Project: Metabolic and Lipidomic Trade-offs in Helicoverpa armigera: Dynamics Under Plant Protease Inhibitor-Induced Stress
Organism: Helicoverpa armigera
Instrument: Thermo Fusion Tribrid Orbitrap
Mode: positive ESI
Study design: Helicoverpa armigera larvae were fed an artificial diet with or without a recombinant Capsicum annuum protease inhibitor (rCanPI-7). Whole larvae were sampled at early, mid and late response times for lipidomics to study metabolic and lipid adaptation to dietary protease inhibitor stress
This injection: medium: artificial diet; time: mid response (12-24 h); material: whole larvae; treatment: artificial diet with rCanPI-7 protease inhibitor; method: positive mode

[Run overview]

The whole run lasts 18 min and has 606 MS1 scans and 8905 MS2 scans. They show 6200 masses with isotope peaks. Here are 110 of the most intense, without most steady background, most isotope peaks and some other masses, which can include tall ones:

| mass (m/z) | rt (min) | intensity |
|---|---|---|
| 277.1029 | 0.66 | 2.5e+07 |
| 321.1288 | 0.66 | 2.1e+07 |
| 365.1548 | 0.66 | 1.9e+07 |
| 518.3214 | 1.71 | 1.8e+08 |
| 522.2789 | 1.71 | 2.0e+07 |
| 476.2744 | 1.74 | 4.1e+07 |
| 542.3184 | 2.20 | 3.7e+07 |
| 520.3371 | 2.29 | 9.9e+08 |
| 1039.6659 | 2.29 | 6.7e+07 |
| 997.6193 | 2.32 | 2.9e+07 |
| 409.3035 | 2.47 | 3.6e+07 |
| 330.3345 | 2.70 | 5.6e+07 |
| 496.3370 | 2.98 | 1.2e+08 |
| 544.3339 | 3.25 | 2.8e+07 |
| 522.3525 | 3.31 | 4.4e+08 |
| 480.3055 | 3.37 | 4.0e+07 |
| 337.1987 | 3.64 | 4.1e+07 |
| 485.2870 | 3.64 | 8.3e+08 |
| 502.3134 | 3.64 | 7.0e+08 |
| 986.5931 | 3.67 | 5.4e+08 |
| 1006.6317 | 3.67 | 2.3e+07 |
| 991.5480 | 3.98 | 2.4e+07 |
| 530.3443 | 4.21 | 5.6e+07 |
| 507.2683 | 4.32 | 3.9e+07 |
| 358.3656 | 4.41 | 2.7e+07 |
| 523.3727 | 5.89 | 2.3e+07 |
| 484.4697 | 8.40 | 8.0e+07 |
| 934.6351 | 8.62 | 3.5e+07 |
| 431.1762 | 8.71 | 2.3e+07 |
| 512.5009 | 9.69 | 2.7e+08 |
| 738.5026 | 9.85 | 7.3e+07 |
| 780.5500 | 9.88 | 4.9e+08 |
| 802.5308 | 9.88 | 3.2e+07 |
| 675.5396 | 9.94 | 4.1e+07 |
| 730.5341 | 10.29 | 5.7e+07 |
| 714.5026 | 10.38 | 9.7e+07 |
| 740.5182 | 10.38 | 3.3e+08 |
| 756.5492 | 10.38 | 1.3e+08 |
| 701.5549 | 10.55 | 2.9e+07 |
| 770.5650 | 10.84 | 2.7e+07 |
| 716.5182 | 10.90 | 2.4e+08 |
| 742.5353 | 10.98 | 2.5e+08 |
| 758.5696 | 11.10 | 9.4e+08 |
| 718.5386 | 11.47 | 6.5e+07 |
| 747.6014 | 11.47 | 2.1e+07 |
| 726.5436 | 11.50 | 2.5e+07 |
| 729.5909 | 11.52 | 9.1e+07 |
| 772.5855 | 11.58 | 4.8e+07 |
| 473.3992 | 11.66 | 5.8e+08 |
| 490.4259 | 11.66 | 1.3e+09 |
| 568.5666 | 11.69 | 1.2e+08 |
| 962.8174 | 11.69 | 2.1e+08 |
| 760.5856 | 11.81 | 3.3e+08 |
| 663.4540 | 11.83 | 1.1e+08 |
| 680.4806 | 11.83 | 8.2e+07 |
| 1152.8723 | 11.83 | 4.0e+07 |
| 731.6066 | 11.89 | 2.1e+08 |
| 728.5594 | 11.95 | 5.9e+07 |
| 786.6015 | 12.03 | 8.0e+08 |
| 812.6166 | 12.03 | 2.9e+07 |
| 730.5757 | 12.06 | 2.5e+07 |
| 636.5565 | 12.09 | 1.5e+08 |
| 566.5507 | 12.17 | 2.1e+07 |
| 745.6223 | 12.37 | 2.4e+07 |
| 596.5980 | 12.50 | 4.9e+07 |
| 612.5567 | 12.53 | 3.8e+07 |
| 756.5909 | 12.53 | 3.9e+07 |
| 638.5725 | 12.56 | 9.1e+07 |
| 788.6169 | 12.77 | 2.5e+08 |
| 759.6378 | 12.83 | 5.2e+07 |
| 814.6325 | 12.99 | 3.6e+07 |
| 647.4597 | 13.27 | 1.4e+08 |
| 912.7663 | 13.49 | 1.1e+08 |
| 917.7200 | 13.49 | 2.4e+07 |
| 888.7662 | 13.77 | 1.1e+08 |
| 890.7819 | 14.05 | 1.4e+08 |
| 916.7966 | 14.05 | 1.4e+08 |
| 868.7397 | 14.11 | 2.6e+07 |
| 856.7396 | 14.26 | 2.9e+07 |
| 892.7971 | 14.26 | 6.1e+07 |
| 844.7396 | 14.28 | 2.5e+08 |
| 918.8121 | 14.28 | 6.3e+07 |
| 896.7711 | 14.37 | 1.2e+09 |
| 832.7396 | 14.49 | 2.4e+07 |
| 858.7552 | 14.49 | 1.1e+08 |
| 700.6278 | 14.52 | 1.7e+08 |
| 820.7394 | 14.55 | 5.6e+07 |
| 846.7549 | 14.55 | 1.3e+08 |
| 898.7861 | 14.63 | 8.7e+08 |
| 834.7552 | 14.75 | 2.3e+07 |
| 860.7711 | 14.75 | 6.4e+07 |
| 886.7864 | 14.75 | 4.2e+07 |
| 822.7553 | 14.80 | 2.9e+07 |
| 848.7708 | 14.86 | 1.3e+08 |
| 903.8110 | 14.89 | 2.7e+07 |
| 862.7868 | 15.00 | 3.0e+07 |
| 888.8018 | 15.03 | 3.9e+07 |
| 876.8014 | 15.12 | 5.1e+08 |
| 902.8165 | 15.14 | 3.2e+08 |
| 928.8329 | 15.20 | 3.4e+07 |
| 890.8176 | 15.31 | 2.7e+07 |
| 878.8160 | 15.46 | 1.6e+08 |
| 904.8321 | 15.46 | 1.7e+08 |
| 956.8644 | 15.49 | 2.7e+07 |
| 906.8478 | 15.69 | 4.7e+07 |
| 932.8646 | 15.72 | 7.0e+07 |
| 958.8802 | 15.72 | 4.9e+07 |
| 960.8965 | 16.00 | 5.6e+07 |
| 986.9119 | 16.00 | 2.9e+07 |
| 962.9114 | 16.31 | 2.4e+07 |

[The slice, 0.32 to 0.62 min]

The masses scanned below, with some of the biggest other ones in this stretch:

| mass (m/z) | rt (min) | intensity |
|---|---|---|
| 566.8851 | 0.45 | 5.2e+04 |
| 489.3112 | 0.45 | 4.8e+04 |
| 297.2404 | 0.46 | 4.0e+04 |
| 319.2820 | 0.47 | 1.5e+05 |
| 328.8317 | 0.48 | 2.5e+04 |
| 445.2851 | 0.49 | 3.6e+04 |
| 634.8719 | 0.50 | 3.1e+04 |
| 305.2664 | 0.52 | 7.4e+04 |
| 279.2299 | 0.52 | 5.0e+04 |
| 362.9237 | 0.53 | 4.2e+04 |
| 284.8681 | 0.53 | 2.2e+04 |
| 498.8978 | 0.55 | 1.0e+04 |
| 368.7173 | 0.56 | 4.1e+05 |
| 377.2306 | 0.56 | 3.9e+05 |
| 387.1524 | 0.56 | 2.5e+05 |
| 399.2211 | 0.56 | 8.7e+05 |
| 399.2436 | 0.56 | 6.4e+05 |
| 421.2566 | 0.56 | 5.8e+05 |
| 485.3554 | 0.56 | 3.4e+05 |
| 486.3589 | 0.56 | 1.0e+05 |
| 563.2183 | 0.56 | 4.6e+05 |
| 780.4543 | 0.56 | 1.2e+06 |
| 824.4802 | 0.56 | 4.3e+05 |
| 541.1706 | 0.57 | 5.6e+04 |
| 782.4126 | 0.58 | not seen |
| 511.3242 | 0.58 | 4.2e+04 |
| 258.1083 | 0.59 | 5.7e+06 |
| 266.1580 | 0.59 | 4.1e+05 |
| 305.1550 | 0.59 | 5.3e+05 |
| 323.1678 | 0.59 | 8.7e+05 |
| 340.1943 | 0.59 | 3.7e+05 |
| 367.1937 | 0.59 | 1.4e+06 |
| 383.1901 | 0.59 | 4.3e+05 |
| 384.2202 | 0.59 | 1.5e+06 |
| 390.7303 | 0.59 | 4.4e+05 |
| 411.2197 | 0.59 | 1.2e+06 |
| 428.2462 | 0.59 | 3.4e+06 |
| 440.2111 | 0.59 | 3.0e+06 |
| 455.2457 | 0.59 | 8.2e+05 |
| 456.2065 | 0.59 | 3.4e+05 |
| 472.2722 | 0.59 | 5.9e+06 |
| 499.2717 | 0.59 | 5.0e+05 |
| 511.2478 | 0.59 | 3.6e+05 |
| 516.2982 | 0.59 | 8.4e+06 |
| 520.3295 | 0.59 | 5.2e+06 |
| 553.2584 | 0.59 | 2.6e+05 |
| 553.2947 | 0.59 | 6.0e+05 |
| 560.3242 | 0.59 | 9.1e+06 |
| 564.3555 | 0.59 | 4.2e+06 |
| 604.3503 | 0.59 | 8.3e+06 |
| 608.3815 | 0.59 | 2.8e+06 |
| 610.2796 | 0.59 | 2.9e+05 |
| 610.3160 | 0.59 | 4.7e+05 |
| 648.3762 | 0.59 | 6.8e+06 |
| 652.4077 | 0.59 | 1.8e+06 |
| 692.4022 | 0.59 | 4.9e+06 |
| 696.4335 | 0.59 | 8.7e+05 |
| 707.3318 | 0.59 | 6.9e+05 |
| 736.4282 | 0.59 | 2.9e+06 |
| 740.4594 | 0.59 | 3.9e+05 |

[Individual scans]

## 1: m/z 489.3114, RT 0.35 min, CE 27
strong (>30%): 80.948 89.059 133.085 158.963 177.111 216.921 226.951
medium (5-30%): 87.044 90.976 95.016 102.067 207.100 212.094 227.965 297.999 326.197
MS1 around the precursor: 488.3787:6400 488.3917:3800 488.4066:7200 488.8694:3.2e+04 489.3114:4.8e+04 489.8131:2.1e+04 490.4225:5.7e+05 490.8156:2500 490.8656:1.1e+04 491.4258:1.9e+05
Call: Fragments with one fitting formula: 89.059 C4H9O2+, 87.044 C4H7O2+. Possible markers: 89.059 (polyethylene glycol unit). Formula: undetermined. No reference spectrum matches. The spectrum may be mixed.

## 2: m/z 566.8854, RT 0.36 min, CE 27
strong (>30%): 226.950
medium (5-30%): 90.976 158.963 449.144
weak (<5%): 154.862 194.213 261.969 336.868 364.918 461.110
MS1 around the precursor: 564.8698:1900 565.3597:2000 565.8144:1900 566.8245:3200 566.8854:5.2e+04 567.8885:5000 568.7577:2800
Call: Reads as salt cluster ion. Confidence 0.80.

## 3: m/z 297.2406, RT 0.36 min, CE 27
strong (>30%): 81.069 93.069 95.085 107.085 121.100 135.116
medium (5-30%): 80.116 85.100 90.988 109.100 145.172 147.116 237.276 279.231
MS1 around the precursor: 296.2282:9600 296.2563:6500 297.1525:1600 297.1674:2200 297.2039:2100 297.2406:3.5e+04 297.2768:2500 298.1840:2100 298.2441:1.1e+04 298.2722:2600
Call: Tentative composition C18H33O3+. Confidence 0.75.
Peak assignments:
- m/z 81.069 C6H9+
- m/z 85.100 C6H13+
- m/z 93.069 C7H9+
- m/z 95.085 C7H11+
- m/z 107.085 C8H11+
- m/z 109.100 C8H13+
- m/z 121.100 C9H13+
- m/z 135.116 C10H15+
- m/z 147.116 C11H15+
- m/z 279.231 C18H31O2+ loss of H2O

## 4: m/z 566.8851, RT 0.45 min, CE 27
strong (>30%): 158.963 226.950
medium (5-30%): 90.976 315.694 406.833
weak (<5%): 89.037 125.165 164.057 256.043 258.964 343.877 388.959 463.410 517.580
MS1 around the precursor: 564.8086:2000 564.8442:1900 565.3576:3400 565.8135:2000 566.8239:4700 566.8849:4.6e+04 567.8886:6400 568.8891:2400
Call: Reads as salt cluster ion. Confidence 0.80.

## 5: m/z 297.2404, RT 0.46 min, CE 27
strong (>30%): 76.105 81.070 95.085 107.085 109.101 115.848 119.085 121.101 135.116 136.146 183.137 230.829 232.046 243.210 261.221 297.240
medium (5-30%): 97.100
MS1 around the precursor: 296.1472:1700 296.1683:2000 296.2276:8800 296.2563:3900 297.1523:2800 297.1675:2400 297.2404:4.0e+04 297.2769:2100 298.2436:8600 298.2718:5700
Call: Tentative composition C18H33O3+. Confidence 0.56.
Peak assignments:
- m/z 81.070 C6H9+
- m/z 95.085 C7H11+
- m/z 97.100 C7H13+
- m/z 107.085 C8H11+
- m/z 109.101 C8H13+
- m/z 119.085 C9H11+
- m/z 121.101 C9H13+
- m/z 135.116 C10H15+
- m/z 183.137 C11H19O2+
- m/z 243.210 C18H27+ loss of 3 H2O
- m/z 261.221 C18H29O+ loss of 2 H2O
- m/z 297.240 precursor

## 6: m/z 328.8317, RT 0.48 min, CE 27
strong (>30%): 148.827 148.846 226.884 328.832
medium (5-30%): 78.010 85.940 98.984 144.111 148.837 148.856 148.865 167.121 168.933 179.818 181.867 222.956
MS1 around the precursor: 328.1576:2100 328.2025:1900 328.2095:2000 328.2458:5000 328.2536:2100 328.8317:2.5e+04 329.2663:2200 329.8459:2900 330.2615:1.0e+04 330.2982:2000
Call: Reads as inorganic or metal-containing ion. Confidence 0.65.

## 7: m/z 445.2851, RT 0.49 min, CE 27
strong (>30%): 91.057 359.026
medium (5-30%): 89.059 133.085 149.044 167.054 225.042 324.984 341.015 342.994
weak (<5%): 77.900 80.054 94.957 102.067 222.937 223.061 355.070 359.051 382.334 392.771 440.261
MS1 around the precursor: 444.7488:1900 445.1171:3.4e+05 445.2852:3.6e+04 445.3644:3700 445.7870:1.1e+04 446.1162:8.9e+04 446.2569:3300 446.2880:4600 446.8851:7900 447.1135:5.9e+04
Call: Reads as siloxane background ion. Confidence 0.95. The spectrum may be mixed.

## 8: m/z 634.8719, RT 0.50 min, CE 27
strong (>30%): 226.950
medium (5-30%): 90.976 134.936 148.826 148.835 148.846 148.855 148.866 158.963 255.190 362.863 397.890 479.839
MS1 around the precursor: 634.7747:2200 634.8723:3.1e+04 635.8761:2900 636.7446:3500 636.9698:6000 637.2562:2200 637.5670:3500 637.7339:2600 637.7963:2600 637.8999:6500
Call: Reads as salt cluster ion. Confidence 0.80.

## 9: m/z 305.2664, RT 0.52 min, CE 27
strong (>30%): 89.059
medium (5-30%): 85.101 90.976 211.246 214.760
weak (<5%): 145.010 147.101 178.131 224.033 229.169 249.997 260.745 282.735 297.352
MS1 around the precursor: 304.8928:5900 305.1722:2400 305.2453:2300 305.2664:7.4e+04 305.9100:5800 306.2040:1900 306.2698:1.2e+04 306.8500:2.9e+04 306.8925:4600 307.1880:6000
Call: C17H37O4+; most likely C17H36O4 as [M+H]+. No structure assigned. Confidence 0.91. Class: Organooxygen compounds. A better scan would help confirm this.
Peak assignments:
- m/z 85.101 C6H13+
- m/z 147.101 C7H15O3+
Possible structures for C17H36O4 [M+H]+ (probability):
- CCCCCCCCCCOCCOCCOCC(C)O (in silico) 0.15
- none of these 0.85

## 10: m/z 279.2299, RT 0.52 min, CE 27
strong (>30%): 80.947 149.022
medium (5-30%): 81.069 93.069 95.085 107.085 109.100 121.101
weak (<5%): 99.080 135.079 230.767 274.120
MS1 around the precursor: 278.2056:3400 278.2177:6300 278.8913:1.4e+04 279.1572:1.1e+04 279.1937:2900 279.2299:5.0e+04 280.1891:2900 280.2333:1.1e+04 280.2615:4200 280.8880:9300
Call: Composition C18H31O2+; not identified further. Some main peaks are unassigned, so the spectrum may be mixed.

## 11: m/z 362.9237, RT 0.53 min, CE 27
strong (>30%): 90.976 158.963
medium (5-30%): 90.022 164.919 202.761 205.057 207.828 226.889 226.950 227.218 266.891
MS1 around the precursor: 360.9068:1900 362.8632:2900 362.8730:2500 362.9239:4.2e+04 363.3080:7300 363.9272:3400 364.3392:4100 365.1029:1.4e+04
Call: Reads as salt cluster ion. Confidence 0.94.

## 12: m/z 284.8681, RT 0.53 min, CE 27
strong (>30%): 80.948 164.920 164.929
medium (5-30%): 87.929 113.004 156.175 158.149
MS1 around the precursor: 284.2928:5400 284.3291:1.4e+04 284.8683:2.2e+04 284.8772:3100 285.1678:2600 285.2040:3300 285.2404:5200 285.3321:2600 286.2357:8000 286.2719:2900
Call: Reads as inorganic or metal-containing ion. A better scan would help confirm this. Confidence 0.78. The spectrum may be mixed.

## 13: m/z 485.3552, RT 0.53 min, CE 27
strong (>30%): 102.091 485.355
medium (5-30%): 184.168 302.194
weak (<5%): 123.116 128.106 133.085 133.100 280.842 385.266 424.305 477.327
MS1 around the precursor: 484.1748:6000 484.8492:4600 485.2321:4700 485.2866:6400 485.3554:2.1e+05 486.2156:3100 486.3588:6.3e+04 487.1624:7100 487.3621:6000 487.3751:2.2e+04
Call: [M+H]+ of C26H48N2O6, probably CC1(C)CC(OC(=O)CCC(=O)OC2CC(C)(C)N(CCO)C(C)(C)C2)CC(C)(C)N1CCO. Confidence 0.71. Class: Piperidines.
Peak assignments:
- m/z 102.091 C5H12NO+
- m/z 128.106 C7H14NO+
- m/z 133.100 C10H13+
- m/z 184.168 C11H22NO+ (piece *C1CC(C)(C)N(CCO)C(C)(C)C1)
- m/z 302.194 C15H28NO5+ (piece *OC(=O)CCC(=O)OC1CC(C)(C)N(CCO)C(C)(C)C1)
- m/z 485.355 precursor
Possible structures for C26H48N2O6 [M+H]+ (probability):
- CC1(C)CC(OC(=O)CCC(=O)OC2CC(C)(C)N(CCO)C(C)(C)C2)CC(C)(C)N1CCO 0.71
- CCON1C(C)(C)CC(OC(=O)CCC(=O)OC2CC(C)(C)N(OCC)C(C)(C)C2)CC1(C)C 0.04
- none of these 0.25

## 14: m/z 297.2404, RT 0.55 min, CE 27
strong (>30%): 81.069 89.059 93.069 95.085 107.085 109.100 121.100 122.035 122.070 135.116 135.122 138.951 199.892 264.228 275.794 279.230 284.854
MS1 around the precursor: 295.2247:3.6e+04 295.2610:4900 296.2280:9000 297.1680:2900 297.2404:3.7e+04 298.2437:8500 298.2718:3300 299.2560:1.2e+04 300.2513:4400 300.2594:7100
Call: Composition C18H33O3+; not identified further. A better scan would help confirm this. Confidence 0.97.
Peak assignments:
- m/z 81.069 C6H9+
- m/z 93.069 C7H9+
- m/z 95.085 C7H11+
- m/z 107.085 C8H11+
- m/z 109.100 C8H13+
- m/z 121.100 C9H13+
- m/z 135.116 C10H15+
- m/z 279.230 C18H31O2+ loss of H2O

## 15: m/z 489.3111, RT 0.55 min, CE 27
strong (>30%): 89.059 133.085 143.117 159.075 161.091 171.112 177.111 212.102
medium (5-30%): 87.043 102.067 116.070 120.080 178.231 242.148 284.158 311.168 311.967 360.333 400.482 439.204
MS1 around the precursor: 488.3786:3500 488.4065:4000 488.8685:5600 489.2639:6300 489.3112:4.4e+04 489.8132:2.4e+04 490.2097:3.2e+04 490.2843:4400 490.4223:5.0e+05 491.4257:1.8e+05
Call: Fragments with one fitting formula: 120.080 C8H10N+, 116.070 C5H10NO2+, 89.059 C4H9O2+, 87.043 C4H7O2+. Possible markers: 120.080 (phenylalanine immonium), 89.059 (polyethylene glycol unit). Formula: undetermined. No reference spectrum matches.

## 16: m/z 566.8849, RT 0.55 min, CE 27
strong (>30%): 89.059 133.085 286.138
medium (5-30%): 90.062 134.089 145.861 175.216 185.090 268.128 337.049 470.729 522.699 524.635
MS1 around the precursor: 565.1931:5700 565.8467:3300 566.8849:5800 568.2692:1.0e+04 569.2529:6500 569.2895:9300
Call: Reads as salt cluster ion. A better scan would help confirm this. Confidence 0.77.

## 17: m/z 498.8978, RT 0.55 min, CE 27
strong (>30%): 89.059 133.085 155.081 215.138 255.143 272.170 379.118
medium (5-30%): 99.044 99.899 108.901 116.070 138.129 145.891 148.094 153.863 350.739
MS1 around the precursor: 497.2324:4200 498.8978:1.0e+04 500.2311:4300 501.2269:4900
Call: Reads as salt cluster ion. A better scan would help confirm this. Confidence 0.94.

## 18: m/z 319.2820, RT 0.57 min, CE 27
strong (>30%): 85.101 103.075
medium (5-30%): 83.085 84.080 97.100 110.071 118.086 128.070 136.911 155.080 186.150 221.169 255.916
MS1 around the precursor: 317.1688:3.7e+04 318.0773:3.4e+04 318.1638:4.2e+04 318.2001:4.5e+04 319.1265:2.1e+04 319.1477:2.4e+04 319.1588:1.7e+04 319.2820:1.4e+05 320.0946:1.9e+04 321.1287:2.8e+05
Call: Fragments with one fitting formula: 118.086 C5H12NO2+, 97.100 C7H13+, 85.101 C6H13+, 84.080 C5H10N+, 83.085 C6H11+. Formula: undetermined. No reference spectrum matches.

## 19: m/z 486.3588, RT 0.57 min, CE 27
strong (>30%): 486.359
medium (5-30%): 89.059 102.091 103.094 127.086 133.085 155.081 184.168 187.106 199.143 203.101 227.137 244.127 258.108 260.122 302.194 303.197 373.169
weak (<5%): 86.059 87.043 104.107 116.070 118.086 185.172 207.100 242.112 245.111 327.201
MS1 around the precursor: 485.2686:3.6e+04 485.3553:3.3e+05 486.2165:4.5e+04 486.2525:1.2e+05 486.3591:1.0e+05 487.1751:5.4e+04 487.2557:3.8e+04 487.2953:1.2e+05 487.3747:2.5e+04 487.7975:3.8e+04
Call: [M+H]+ of C26H48N2O6; best candidate, uncertain: CC1(C)CC(OC(=O)CCC(=O)OC2CC(C)(C)N(CCO)C(C)(C)C2)CC(C)(C)N1CCO. What was isolated is the M+1 isotope of that ion. Confidence 0.60. The spectrum may be mixed.

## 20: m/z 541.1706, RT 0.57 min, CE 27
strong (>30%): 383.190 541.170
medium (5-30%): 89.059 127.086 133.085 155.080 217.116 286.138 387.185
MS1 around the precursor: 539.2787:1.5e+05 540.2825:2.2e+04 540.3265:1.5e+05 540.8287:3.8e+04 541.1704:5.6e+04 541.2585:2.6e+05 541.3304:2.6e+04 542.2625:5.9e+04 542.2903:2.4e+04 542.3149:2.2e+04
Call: C19H34NaO16+; most likely C19H34O16 as [M+Na]+. No structure assigned. Confidence 0.88. Class: Organooxygen compounds. Another ion of the same compound would help confirm this. The spectrum may be mixed.
Peak assignments:
- m/z 89.059 C4H9O2+
- m/z 133.085 C6H13O3+
- m/z 383.190 C16H31O10+
- m/z 387.185 C15H31O11+
- m/z 541.170 precursor

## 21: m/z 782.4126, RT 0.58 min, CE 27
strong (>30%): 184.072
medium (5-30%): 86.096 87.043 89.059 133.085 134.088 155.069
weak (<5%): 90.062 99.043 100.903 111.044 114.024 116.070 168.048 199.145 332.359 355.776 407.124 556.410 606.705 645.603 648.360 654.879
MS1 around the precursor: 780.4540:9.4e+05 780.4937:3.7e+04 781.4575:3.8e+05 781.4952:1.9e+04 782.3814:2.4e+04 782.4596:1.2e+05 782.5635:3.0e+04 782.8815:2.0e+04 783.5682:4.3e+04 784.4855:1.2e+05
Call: Fragments with one fitting formula: 89.059 C4H9O2+, 87.043 C4H7O2+, 86.096 C5H12N+. Possible markers: 89.059 (polyethylene glycol unit). Formula: undetermined. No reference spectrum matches.

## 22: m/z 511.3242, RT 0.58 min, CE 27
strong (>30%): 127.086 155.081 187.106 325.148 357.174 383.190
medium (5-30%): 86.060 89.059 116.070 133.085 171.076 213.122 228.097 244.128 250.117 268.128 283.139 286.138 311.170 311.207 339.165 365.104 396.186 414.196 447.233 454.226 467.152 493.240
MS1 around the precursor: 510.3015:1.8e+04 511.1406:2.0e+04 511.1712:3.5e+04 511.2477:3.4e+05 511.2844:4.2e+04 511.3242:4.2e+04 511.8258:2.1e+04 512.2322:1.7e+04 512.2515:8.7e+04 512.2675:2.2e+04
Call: Fragments with one fitting formula: 116.070 C5H10NO2+, 89.059 C4H9O2+, 86.060 C4H8NO+. Possible markers: 89.059 (polyethylene glycol unit). Formula: undetermined. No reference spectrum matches. The spectrum may be mixed.

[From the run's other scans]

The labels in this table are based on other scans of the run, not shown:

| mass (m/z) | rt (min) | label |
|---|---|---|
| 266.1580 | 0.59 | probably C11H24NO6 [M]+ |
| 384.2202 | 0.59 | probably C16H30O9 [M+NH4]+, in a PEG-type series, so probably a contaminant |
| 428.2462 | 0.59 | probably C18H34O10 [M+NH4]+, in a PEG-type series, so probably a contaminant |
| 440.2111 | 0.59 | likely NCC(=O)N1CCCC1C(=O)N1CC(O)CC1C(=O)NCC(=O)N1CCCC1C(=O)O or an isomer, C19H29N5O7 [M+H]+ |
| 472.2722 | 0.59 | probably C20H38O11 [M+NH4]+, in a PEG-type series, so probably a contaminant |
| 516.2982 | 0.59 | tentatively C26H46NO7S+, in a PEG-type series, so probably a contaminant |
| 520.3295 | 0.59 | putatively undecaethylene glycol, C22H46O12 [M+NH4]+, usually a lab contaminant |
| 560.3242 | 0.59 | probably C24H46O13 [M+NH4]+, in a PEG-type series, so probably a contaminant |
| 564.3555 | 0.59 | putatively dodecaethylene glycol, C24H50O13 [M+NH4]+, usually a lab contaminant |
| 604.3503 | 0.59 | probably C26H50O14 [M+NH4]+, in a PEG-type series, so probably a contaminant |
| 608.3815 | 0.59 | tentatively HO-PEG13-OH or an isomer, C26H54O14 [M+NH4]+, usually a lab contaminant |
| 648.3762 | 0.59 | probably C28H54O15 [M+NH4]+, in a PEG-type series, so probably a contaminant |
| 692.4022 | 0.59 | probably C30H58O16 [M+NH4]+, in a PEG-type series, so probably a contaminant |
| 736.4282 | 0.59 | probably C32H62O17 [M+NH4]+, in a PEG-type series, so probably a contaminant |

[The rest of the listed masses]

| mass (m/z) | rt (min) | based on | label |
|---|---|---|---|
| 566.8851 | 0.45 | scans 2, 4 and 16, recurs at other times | probably a salt cluster ion (perhaps background, or a peak's tail) |
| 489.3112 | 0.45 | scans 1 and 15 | unknown |
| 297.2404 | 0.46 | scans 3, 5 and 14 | tentatively C18H33O3+ |
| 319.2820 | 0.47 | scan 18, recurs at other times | unknown (perhaps background, or a peak's tail) |
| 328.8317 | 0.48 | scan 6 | probably an inorganic or metal-containing ion |
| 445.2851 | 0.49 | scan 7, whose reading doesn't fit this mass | unknown |
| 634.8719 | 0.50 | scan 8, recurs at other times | probably a salt cluster ion (perhaps background, or a peak's tail) |
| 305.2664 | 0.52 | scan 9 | probably C17H36O4 [M+H]+ |
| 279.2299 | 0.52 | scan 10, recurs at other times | probably C18H31O2+ (the spectrum may be mixed) (perhaps background, or a peak's tail) |
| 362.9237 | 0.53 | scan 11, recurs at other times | probably a salt cluster ion (perhaps background, or a peak's tail) |
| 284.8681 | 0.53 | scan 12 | probably an inorganic or metal-containing ion |
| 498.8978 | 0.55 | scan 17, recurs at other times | probably a salt cluster ion (perhaps background, or a peak's tail) |
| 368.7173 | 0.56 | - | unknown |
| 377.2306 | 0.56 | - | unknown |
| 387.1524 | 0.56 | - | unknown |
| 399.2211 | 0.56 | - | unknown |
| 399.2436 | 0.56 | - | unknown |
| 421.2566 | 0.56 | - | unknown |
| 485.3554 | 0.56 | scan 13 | likely CC1(C)CC(OC(=O)CCC(=O)OC2CC(C)(C)N(CCO)C(C)(C)C2)CC(C)(C)N1CCO, C26H48N2O6 [M+H]+, usually a lab contaminant |
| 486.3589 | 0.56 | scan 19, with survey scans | probably an isotope peak of 485.3554 |
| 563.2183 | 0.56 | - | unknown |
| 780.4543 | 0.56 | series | probably an ethoxylated polymer, one of a series with steps of C2H4O |
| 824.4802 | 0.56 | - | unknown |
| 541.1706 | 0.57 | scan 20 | probably C19H34O16 [M+Na]+ (the spectrum may be mixed) |
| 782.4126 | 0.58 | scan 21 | unknown |
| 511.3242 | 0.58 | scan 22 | unknown |
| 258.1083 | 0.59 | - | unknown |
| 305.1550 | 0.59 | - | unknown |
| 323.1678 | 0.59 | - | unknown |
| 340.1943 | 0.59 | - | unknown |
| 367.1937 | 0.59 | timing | probably [M+H]+ of the molecule that gives 384.2202 (C16H30O9), in a PEG-type series, so probably a contaminant |
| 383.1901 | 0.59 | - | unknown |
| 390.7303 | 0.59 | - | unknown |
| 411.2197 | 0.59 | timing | probably [M+H]+ of the molecule that gives 428.2462 (C18H34O10), in a PEG-type series, so probably a contaminant |
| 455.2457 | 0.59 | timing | probably [M+H]+ of the molecule that gives 472.2722 (C20H38O11), in a PEG-type series, so probably a contaminant |
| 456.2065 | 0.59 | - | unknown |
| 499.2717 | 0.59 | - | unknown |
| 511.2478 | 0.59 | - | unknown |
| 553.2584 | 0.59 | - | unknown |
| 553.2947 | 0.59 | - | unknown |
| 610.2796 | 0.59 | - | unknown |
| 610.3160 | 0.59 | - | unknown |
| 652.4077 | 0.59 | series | probably an ethoxylated polymer, one of a series with steps of C2H4O |
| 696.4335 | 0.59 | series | probably an ethoxylated polymer, one of a series with steps of C2H4O |
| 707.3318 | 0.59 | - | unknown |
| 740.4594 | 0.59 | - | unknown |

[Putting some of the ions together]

- At 0.59 min, 2 masses probably come from one molecule, C20H38O11, in a PEG-type series, so probably a contaminant: 472.2722 [M+NH4]+ and 455.2457 [M+H]+.
- At 0.59 min, 2 masses probably come from one molecule, C18H34O10, in a PEG-type series, so probably a contaminant: 428.2462 [M+NH4]+ and 411.2197 [M+H]+.
- At 0.59 min, 2 masses probably come from one molecule, C16H30O9, in a PEG-type series, so probably a contaminant: 384.2202 [M+NH4]+ and 367.1937 [M+H]+.